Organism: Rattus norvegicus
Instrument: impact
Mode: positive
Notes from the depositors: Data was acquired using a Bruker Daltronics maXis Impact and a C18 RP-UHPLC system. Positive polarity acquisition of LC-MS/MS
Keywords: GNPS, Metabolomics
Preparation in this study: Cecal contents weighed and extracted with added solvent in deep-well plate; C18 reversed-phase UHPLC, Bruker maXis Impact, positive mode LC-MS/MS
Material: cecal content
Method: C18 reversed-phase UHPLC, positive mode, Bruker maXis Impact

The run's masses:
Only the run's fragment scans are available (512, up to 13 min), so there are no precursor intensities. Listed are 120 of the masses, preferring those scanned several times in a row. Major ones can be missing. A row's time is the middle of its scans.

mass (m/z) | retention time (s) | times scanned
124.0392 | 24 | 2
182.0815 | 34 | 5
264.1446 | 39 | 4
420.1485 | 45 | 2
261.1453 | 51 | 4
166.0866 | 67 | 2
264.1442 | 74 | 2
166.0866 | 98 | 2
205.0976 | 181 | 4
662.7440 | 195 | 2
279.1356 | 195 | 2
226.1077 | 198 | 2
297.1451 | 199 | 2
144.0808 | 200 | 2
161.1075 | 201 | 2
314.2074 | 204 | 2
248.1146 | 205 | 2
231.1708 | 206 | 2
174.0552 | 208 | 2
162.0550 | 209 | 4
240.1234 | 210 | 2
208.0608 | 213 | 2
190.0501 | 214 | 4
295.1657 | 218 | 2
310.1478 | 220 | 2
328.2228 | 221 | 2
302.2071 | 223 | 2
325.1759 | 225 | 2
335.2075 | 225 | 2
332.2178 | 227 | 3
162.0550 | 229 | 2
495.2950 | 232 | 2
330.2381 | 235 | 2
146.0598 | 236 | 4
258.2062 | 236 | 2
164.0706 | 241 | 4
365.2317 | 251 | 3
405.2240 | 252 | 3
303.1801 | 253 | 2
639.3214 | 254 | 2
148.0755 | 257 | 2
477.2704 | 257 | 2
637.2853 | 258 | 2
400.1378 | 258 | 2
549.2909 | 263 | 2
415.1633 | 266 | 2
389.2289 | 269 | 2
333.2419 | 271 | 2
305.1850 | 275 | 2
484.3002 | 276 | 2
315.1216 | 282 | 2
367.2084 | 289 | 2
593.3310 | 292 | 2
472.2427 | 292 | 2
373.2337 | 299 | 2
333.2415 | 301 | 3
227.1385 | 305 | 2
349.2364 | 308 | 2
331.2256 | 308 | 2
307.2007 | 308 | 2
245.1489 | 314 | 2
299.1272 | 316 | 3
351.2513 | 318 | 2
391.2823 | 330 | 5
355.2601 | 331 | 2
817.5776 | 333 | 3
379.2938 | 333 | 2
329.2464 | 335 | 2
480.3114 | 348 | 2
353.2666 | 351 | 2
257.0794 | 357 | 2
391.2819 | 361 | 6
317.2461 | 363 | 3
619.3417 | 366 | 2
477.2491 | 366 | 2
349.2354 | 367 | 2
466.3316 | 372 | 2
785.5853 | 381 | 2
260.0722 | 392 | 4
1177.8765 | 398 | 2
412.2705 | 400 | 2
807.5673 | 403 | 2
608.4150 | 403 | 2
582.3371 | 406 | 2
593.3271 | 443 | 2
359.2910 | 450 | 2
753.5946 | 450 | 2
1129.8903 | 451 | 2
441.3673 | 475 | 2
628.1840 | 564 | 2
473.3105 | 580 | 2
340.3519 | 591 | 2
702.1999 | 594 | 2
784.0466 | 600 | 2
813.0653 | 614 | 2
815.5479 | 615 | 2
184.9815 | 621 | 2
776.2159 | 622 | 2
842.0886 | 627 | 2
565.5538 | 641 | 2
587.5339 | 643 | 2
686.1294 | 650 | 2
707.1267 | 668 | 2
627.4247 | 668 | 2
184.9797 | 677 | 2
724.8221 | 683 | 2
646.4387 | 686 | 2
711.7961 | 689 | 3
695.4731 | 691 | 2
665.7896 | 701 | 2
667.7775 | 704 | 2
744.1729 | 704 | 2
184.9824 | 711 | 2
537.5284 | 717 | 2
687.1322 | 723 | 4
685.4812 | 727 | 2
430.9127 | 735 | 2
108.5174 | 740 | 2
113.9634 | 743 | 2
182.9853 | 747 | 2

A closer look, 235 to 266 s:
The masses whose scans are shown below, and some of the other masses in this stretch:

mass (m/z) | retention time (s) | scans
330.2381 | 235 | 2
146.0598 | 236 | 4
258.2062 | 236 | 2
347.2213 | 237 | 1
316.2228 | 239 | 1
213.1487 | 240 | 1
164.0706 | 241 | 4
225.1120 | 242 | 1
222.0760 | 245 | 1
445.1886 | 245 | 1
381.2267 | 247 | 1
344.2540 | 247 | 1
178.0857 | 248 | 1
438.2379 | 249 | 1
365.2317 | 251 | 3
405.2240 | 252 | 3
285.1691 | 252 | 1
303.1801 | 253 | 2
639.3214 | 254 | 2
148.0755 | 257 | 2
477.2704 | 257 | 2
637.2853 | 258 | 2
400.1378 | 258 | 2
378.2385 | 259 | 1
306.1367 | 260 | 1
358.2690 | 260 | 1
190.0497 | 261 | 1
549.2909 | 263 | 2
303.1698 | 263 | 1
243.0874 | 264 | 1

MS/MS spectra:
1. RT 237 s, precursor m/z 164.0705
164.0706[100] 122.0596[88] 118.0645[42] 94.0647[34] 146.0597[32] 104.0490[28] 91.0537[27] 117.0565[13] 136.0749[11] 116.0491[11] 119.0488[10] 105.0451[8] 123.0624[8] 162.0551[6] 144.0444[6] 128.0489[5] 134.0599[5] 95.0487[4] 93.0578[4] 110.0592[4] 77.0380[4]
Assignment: Ion formula C9H10NO2+; adduct and structure open.
Peak assignments:
  m/z 77.0380 C6H5+
  m/z 91.0537 C7H7+
  m/z 94.0647 C6H8N+
  m/z 95.0487 C6H7O+
  m/z 104.0490 C7H6N+
  m/z 110.0592 C6H8NO+
  m/z 116.0491 C8H6N+
  m/z 118.0645 C8H8N+
  m/z 119.0488 C8H7O+
  m/z 122.0596 C7H8NO+
  m/z 128.0489 C9H6N+
  m/z 134.0599 C8H8NO+
  m/z 136.0749 C8H10NO+
  m/z 146.0597 C9H8NO+
  m/z 164.0706 C9H10NO2+ (precursor)

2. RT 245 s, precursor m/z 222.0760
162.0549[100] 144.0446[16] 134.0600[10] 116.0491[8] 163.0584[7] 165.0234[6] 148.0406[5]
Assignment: Likely formula C11H11NO4 ([M+H]+, ion C11H12NO4+). A better scan would help confirm this.
Structure candidates for C11H11NO4 [M+H]+, most likely first:
  Methyl 5-hydroxyoxindole-3-acetate, COC(=O)CC1C(=O)Nc2ccc(O)cc21: 10%
  3,5-dihydroxy-3-(2-oxopropyl)-1H-indol-2-one, CC(=O)CC1(O)C(=O)Nc2ccc(O)cc21: 4%
  something else: 86%
Peak assignments:
  m/z 116.0491 C8H6N+
  m/z 134.0600 C8H8NO+
  m/z 144.0446 C9H6NO+
  m/z 148.0406 C8H6NO2+
  m/z 162.0549 C9H8NO2+

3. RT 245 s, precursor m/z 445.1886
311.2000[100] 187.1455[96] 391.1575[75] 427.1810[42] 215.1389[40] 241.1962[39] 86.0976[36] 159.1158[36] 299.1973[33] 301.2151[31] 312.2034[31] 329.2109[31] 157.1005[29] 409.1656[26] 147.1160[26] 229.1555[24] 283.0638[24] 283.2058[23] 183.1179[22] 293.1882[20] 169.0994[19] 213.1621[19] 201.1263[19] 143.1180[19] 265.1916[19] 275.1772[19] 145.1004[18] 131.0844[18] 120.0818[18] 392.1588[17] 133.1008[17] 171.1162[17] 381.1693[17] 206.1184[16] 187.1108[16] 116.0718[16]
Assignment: Neutral losses: H2O to 427.1810, 2 H2O to 409.1656, 3 H2O to 391.1575, CH2O2 + H2O to 381.1693. By mass alone: 116.0718 C5H10NO2+, 86.0976 C5H12N+. Often a marker: 86.0976 (leucine or isoleucine immonium); isomers are possible. Candidate ion formulas, none certain: C23H30N2O5P+, score 0.27; C24H30ClN2O4+, score 0.10. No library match.

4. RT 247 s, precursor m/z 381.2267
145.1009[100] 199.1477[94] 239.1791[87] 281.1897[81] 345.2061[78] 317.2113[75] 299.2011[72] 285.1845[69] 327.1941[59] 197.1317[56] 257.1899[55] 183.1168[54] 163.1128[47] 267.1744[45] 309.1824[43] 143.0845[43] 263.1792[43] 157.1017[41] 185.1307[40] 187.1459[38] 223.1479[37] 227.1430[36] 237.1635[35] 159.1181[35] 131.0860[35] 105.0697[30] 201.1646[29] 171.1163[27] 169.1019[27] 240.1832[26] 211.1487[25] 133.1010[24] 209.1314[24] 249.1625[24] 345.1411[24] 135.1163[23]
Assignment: Neutral losses: 2 H2O to 345.2061, 3 H2O to 327.1941, CH2O2 + H2O to 317.2113, C6H12O6 to 201.1646. Candidate ion formulas, none certain: C22H29N4O2+, score 0.22. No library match.

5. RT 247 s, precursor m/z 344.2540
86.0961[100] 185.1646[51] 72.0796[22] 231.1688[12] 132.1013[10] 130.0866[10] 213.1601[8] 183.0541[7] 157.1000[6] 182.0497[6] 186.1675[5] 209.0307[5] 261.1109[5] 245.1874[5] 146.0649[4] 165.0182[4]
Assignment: Likely formula C17H33N3O4 ([M+H]+, ion C17H34N3O4+).
Structure candidates for C17H33N3O4 [M+H]+, most likely first:
  Val-Ile-Ile, CCC(C)C(NC(=O)C(NC(=O)C(N)C(C)C)C(C)CC)C(=O)O: 6%
  Val-Ile-Leu, CCC(C)C(NC(=O)C(N)C(C)C)C(=O)NC(CC(C)C)C(=O)O: 4%
  Val-Leu-Ile, CCC(C)C(NC(=O)C(CC(C)C)NC(=O)C(N)C(C)C)C(=O)O: 3%
  something else: 87%
Peak assignments:
  m/z 72.0796 C4H10N+
  m/z 86.0961 C5H12N+
  m/z 130.0866 C6H12NO2+
  m/z 132.1013 C6H14NO2+
  m/z 157.1000 C12H13+
  m/z 165.0182 C8H5O4+
  m/z 185.1646 C10H21N2O+
  m/z 213.1601 C11H21N2O2+
  m/z 231.1688 C11H23N2O3+

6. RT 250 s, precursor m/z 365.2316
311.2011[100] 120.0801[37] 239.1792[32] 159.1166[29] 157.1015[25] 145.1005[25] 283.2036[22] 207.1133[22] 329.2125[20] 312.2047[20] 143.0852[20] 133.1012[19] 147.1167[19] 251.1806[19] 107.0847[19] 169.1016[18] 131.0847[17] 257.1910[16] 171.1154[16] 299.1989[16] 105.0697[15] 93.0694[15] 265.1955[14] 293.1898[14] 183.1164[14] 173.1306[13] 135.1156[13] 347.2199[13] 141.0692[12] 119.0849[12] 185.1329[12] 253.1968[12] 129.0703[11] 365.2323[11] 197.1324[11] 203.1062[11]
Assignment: Neutral losses: H2O to 347.2199, 2 H2O to 329.2125, 3 H2O to 311.2011. By mass alone: 133.1012 C10H13+. Formula: undetermined. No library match.

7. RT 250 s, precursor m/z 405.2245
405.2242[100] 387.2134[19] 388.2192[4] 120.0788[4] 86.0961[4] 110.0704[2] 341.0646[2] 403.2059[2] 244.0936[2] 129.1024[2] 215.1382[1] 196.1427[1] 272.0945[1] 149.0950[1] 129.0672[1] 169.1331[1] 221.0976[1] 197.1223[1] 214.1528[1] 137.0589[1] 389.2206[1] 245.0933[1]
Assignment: Neutral losses: H2O to 387.2134. By mass alone: 86.0961 C5H12N+. Often a marker: 86.0961 (leucine or isoleucine immonium); isomers are possible. Formula: undetermined. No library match.

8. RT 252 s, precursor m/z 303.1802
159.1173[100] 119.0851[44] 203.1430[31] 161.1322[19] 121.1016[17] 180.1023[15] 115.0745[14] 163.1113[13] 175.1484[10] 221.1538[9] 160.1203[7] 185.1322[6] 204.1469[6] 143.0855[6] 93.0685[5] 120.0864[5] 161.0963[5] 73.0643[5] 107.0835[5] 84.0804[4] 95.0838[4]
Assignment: Best ion formula, uncertain: C15H27O6+.
Peak assignments:
  m/z 73.0643 C4H9O+
  m/z 93.0685 C7H9+
  m/z 95.0838 C7H11+
  m/z 107.0835 C8H11+
  m/z 115.0745 C6H11O2+
  m/z 119.0851 C9H11+
  m/z 121.1016 C9H13+
  m/z 143.0855 C11H11+
  m/z 159.1173 C12H15+
  m/z 161.0963 C11H13O+
  m/z 161.1322 C12H17+
  m/z 163.1113 C11H15O+
  m/z 175.1484 C13H19+
  m/z 185.1322 C14H17+
  m/z 203.1430 C14H19O+
  m/z 221.1538 C14H21O2+

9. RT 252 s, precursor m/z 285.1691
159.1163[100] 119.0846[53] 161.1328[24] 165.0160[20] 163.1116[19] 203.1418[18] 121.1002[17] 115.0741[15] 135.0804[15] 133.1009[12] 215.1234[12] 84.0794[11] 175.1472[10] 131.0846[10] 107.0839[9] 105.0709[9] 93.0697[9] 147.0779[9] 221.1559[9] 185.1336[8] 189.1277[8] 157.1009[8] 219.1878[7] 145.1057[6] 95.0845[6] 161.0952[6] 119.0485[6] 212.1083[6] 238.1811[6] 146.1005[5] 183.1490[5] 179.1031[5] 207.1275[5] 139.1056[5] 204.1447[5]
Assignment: By mass alone: 84.0794 C5H10N+. Candidate ion formulas, none certain: C16H21N4O+, score 0.11. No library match.

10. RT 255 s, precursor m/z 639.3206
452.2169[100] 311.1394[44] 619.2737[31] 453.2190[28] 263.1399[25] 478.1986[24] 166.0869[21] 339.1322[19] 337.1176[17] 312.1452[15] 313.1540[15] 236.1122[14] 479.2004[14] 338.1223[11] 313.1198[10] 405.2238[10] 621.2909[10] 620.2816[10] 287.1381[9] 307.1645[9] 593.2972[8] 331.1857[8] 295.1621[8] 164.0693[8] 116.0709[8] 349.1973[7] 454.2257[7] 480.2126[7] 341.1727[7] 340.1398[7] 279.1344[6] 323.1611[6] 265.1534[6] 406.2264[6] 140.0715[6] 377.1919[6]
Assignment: Likely formula C30H46N4O11 ([M+H]+, ion C30H47N4O11+). A better scan would help confirm this.
Structure candidates for C30H46N4O11 [M+H]+, most likely first:
  CC(C)CC(NC(=O)C(NCC(=O)C(O)C(O)C(O)CO)C(C)O)C(=O)NC(Cc1ccccc1)C(=O)N1CCCC1C(=O)O (in silico): 7%
  CCC(C)C(NC(=O)C(NCC(=O)C(O)C(O)C(O)CO)C(C)O)C(=O)NC(Cc1ccccc1)C(=O)N1CCCC1C(=O)O (in silico): 6%
  something else: 87%
Peak assignments:
  m/z 116.0709 C5H10NO2+
  m/z 140.0715 C7H10NO2+
  m/z 164.0693 C9H10NO2+
  m/z 166.0869 C9H12NO2+
  m/z 236.1122 C9H18NO6+
  m/z 265.1534 C14H21N2O3+
  m/z 287.1381 C16H19N2O3+
  m/z 307.1645 C16H23N2O4+
  m/z 454.2257 C19H36NO11+
  m/z 478.1986 C19H32N3O11+

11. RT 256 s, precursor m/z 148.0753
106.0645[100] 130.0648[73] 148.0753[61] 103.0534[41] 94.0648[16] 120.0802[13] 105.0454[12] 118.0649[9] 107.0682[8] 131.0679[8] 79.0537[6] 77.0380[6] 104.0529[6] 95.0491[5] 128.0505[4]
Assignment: Likely O=C1CCc2ccccc2N1 (C9H9NO, [M+H]+).
Structure candidates for C9H9NO [M+H]+, most likely first:
  O=C1CCc2ccccc2N1: 82%
  something else: 18%
Peak assignments:
  m/z 77.0380 C6H5+ phenyl
  m/z 79.0537 C6H7+
  m/z 94.0648 C6H8N+
  m/z 95.0491 C6H7O+
  m/z 103.0534 C8H7+
  m/z 106.0645 C7H8N+
  m/z 118.0649 C8H8N+
  m/z 120.0802 C8H10N+
  m/z 130.0648 C9H8N+
  m/z 148.0753 C9H10NO+ (precursor)

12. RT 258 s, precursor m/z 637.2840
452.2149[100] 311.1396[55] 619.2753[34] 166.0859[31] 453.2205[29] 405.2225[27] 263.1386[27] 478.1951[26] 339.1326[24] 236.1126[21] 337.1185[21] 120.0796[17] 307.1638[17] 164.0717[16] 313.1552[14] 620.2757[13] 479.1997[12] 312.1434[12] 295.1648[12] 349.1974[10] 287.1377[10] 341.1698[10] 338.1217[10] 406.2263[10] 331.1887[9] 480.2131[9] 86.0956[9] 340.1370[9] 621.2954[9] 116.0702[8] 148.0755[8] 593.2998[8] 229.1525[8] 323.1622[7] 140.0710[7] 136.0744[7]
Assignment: Likely formula C33H40N4O9 ([M+H]+, ion C33H41N4O9+).
Structure candidates for C33H40N4O9 [M+H]+, most likely first:
  CC1=C(CCC(=O)O)C(=Cc2[nH]c(CC3NC(=O)C(C(O)CO)=C3C)c(C)c2CCC(=O)O)N=C1C=C1NC(=O)C(C)=C1CCO (in silico): 6%
  Cc1c(C=O)[nH]c(Cc2[nH]c3c(c2C)C(=O)C(C(=O)O)C3c2[nH]c(CC3NC(=O)C(CO)C3C)c(C)c2CCC(=O)O)c1CCO (in silico): 4%
  something else: 90%
Peak assignments:
  m/z 86.0956 C5H12N+
  m/z 116.0702 C5H10NO2+
  m/z 120.0796 C8H10N+
  m/z 136.0744 C8H10NO+
  m/z 140.0710 C7H10NO2+
  m/z 148.0755 C9H10NO+
  m/z 164.0717 C9H10NO2+
  m/z 166.0859 C9H12NO2+
  m/z 229.1525 C11H21N2O3+
  m/z 236.1126 C9H18NO6+
  m/z 263.1386 C14H19N2O3+
  m/z 287.1377 C16H19N2O3+
  m/z 452.2149 C25H30N3O5+
  m/z 593.2998 C32H41N4O7+
  m/z 619.2753 C33H39N4O8+

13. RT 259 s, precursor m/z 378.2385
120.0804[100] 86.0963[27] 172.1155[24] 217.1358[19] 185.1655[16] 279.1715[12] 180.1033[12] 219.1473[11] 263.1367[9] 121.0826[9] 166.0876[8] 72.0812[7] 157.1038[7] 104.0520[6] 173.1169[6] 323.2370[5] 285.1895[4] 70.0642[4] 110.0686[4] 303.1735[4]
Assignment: Tentatively Phe-Leu-Val, CC(C)CC(NC(=O)C(N)Cc1ccccc1)C(=O)NC(C(=O)O)C(C)C or a related isomer (C20H31N3O4, [M+H]+).
Peak assignments:
  m/z 70.0642 C4H8N+
  m/z 72.0812 C4H10N+
  m/z 86.0963 C5H12N+
  m/z 120.0804 C8H10N+
  m/z 166.0876 C9H12NO2+
  m/z 180.1033 C10H14NO2+
  m/z 185.1655 C10H21N2O+
  m/z 219.1473 C13H19N2O+
  m/z 263.1367 C14H19N2O3+
  m/z 279.1715 C15H23N2O3+

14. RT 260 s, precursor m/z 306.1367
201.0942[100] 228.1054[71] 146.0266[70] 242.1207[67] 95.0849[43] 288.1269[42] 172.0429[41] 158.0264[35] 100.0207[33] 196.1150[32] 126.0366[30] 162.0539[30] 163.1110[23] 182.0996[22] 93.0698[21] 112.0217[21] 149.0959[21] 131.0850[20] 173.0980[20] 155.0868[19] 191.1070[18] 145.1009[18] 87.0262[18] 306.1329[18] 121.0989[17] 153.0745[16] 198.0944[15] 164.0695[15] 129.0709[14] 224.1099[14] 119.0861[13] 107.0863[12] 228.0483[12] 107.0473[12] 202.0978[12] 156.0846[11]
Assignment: Neutral losses: H2O to 288.1269, CH2O2 + H2O to 242.1207. Candidate ion formulas, none certain: C13H24NO5S+, score 0.71. The first would be C13H23NO5S as [M+H]+. If C13H24NO5S+: assigned product ions: 288.1269 C13H22NO4S+, 242.1207 C12H20NO2S+, 228.1054 C11H18NO2S+, 224.1099 C12H18NOS+, 201.0942 C10H17O2S+, 198.0944 C10H16NOS+, 191.1070 C12H15O2+, 173.0980 C9H17OS+, 172.0429 C7H10NO2S+, 164.0695 C9H10NO2+, 163.1110 C11H15O+, 162.0539 C9H8NO2+, 158.0264 C6H8NO2S+, 156.0846 C8H14NS+, 149.0959 C10H13O+, 146.0266 C5H8NO2S+, 145.1009 C11H13+, 131.0850 C10H11+, 129.0709 C10H9+, 126.0366 C6H8NS+, 121.0989 C9H13+, 119.0861 C9H11+, 112.0217 C5H6NS+, 107.0863 C8H11+, 107.0473 C7H7O+, 100.0207 C4H6NS+, 95.0849 C7H11+, 93.0698 C7H9+, 87.0262 C4H7S+. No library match.

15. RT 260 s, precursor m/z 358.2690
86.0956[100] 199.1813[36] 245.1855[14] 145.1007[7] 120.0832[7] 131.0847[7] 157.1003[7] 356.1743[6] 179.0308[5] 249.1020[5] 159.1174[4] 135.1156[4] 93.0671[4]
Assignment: Likely formula C18H35N3O4 ([M+H]+, ion C18H36N3O4+).
Structure candidates for C18H35N3O4 [M+H]+, most likely first:
  Leu-leu-leu, CC(C)CC(N)C(=O)NC(CC(C)C)C(=O)NC(CC(C)C)C(=O)O: 15%
  Ile-Ile-Ile, CCC(C)C(N)C(=O)NC(C(=O)NC(C(=O)O)C(C)CC)C(C)CC: 4%
  something else: 81%
Peak assignments:
  m/z 86.0956 C5H12N+
  m/z 93.0671 C2H9N2O2+
  m/z 131.0847 C10H11+
  m/z 135.1156 C10H15+
  m/z 145.1007 C11H13+
  m/z 157.1003 C12H13+
  m/z 159.1174 C12H15+
  m/z 199.1813 C11H23N2O+
  m/z 245.1855 C12H25N2O3+

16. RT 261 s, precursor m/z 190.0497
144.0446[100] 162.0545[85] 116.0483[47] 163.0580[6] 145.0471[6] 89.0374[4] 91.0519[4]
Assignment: [M+H]+ of Kynurenic acid (C10H7NO3); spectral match. O=C(O)c1cc(=O)c2ccccc2[nH]1.
Peak assignments:
  m/z 89.0374 C7H5+
  m/z 116.0483 C8H6N+
  m/z 144.0446 C9H6NO+
  m/z 162.0545 C9H8NO2+

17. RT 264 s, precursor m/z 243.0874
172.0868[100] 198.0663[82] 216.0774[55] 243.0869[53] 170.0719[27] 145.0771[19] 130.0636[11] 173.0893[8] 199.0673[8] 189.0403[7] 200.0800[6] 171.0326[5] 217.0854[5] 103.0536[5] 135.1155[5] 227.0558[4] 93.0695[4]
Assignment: Putatively lumichrome (C12H10N4O2, [M+H]+): Cc1cc2nc3[nH]c(=O)[nH]c(=O)c3nc2cc1C.
Peak assignments:
  m/z 103.0536 C8H7+
  m/z 130.0636 C9H8N+
  m/z 145.0771 C9H9N2+
  m/z 172.0868 C10H10N3+
  m/z 198.0663 C11H8N3O+
  m/z 200.0800 C11H10N3O+
  m/z 216.0774 C11H10N3O2+
  m/z 243.0869 C12H11N4O2+ (precursor)

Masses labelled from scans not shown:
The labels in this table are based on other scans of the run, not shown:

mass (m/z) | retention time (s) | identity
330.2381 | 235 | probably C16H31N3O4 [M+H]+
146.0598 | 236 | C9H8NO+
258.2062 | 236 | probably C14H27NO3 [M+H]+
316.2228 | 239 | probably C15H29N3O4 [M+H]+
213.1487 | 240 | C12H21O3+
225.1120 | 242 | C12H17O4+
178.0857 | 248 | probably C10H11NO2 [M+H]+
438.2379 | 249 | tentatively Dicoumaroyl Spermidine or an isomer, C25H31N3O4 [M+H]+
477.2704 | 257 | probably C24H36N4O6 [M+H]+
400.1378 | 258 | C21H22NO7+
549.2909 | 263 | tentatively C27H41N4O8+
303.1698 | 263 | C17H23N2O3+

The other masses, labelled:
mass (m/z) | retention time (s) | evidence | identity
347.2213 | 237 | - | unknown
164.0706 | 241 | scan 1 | C9H10NO2+
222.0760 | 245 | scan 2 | probably C11H11NO4 [M+H]+
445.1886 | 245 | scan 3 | unknown
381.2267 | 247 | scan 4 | unknown
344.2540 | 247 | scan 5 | probably C17H33N3O4 [M+H]+
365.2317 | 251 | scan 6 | unknown
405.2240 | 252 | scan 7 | unknown
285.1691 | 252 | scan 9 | unknown
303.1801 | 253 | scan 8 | tentatively C15H27O6+
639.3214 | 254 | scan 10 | probably C30H46N4O11 [M+H]+
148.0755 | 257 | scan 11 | likely O=C1CCc2ccccc2N1, C9H9NO [M+H]+
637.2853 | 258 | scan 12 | probably C33H40N4O9 [M+H]+
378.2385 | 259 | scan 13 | tentatively Phe-Leu-Val or an isomer, C20H31N3O4 [M+H]+
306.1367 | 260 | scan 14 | unknown
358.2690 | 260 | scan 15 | probably C18H35N3O4 [M+H]+
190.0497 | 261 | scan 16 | putatively Kynurenic acid, C10H7NO3 [M+H]+
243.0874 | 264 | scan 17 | putatively lumichrome, C12H10N4O2 [M+H]+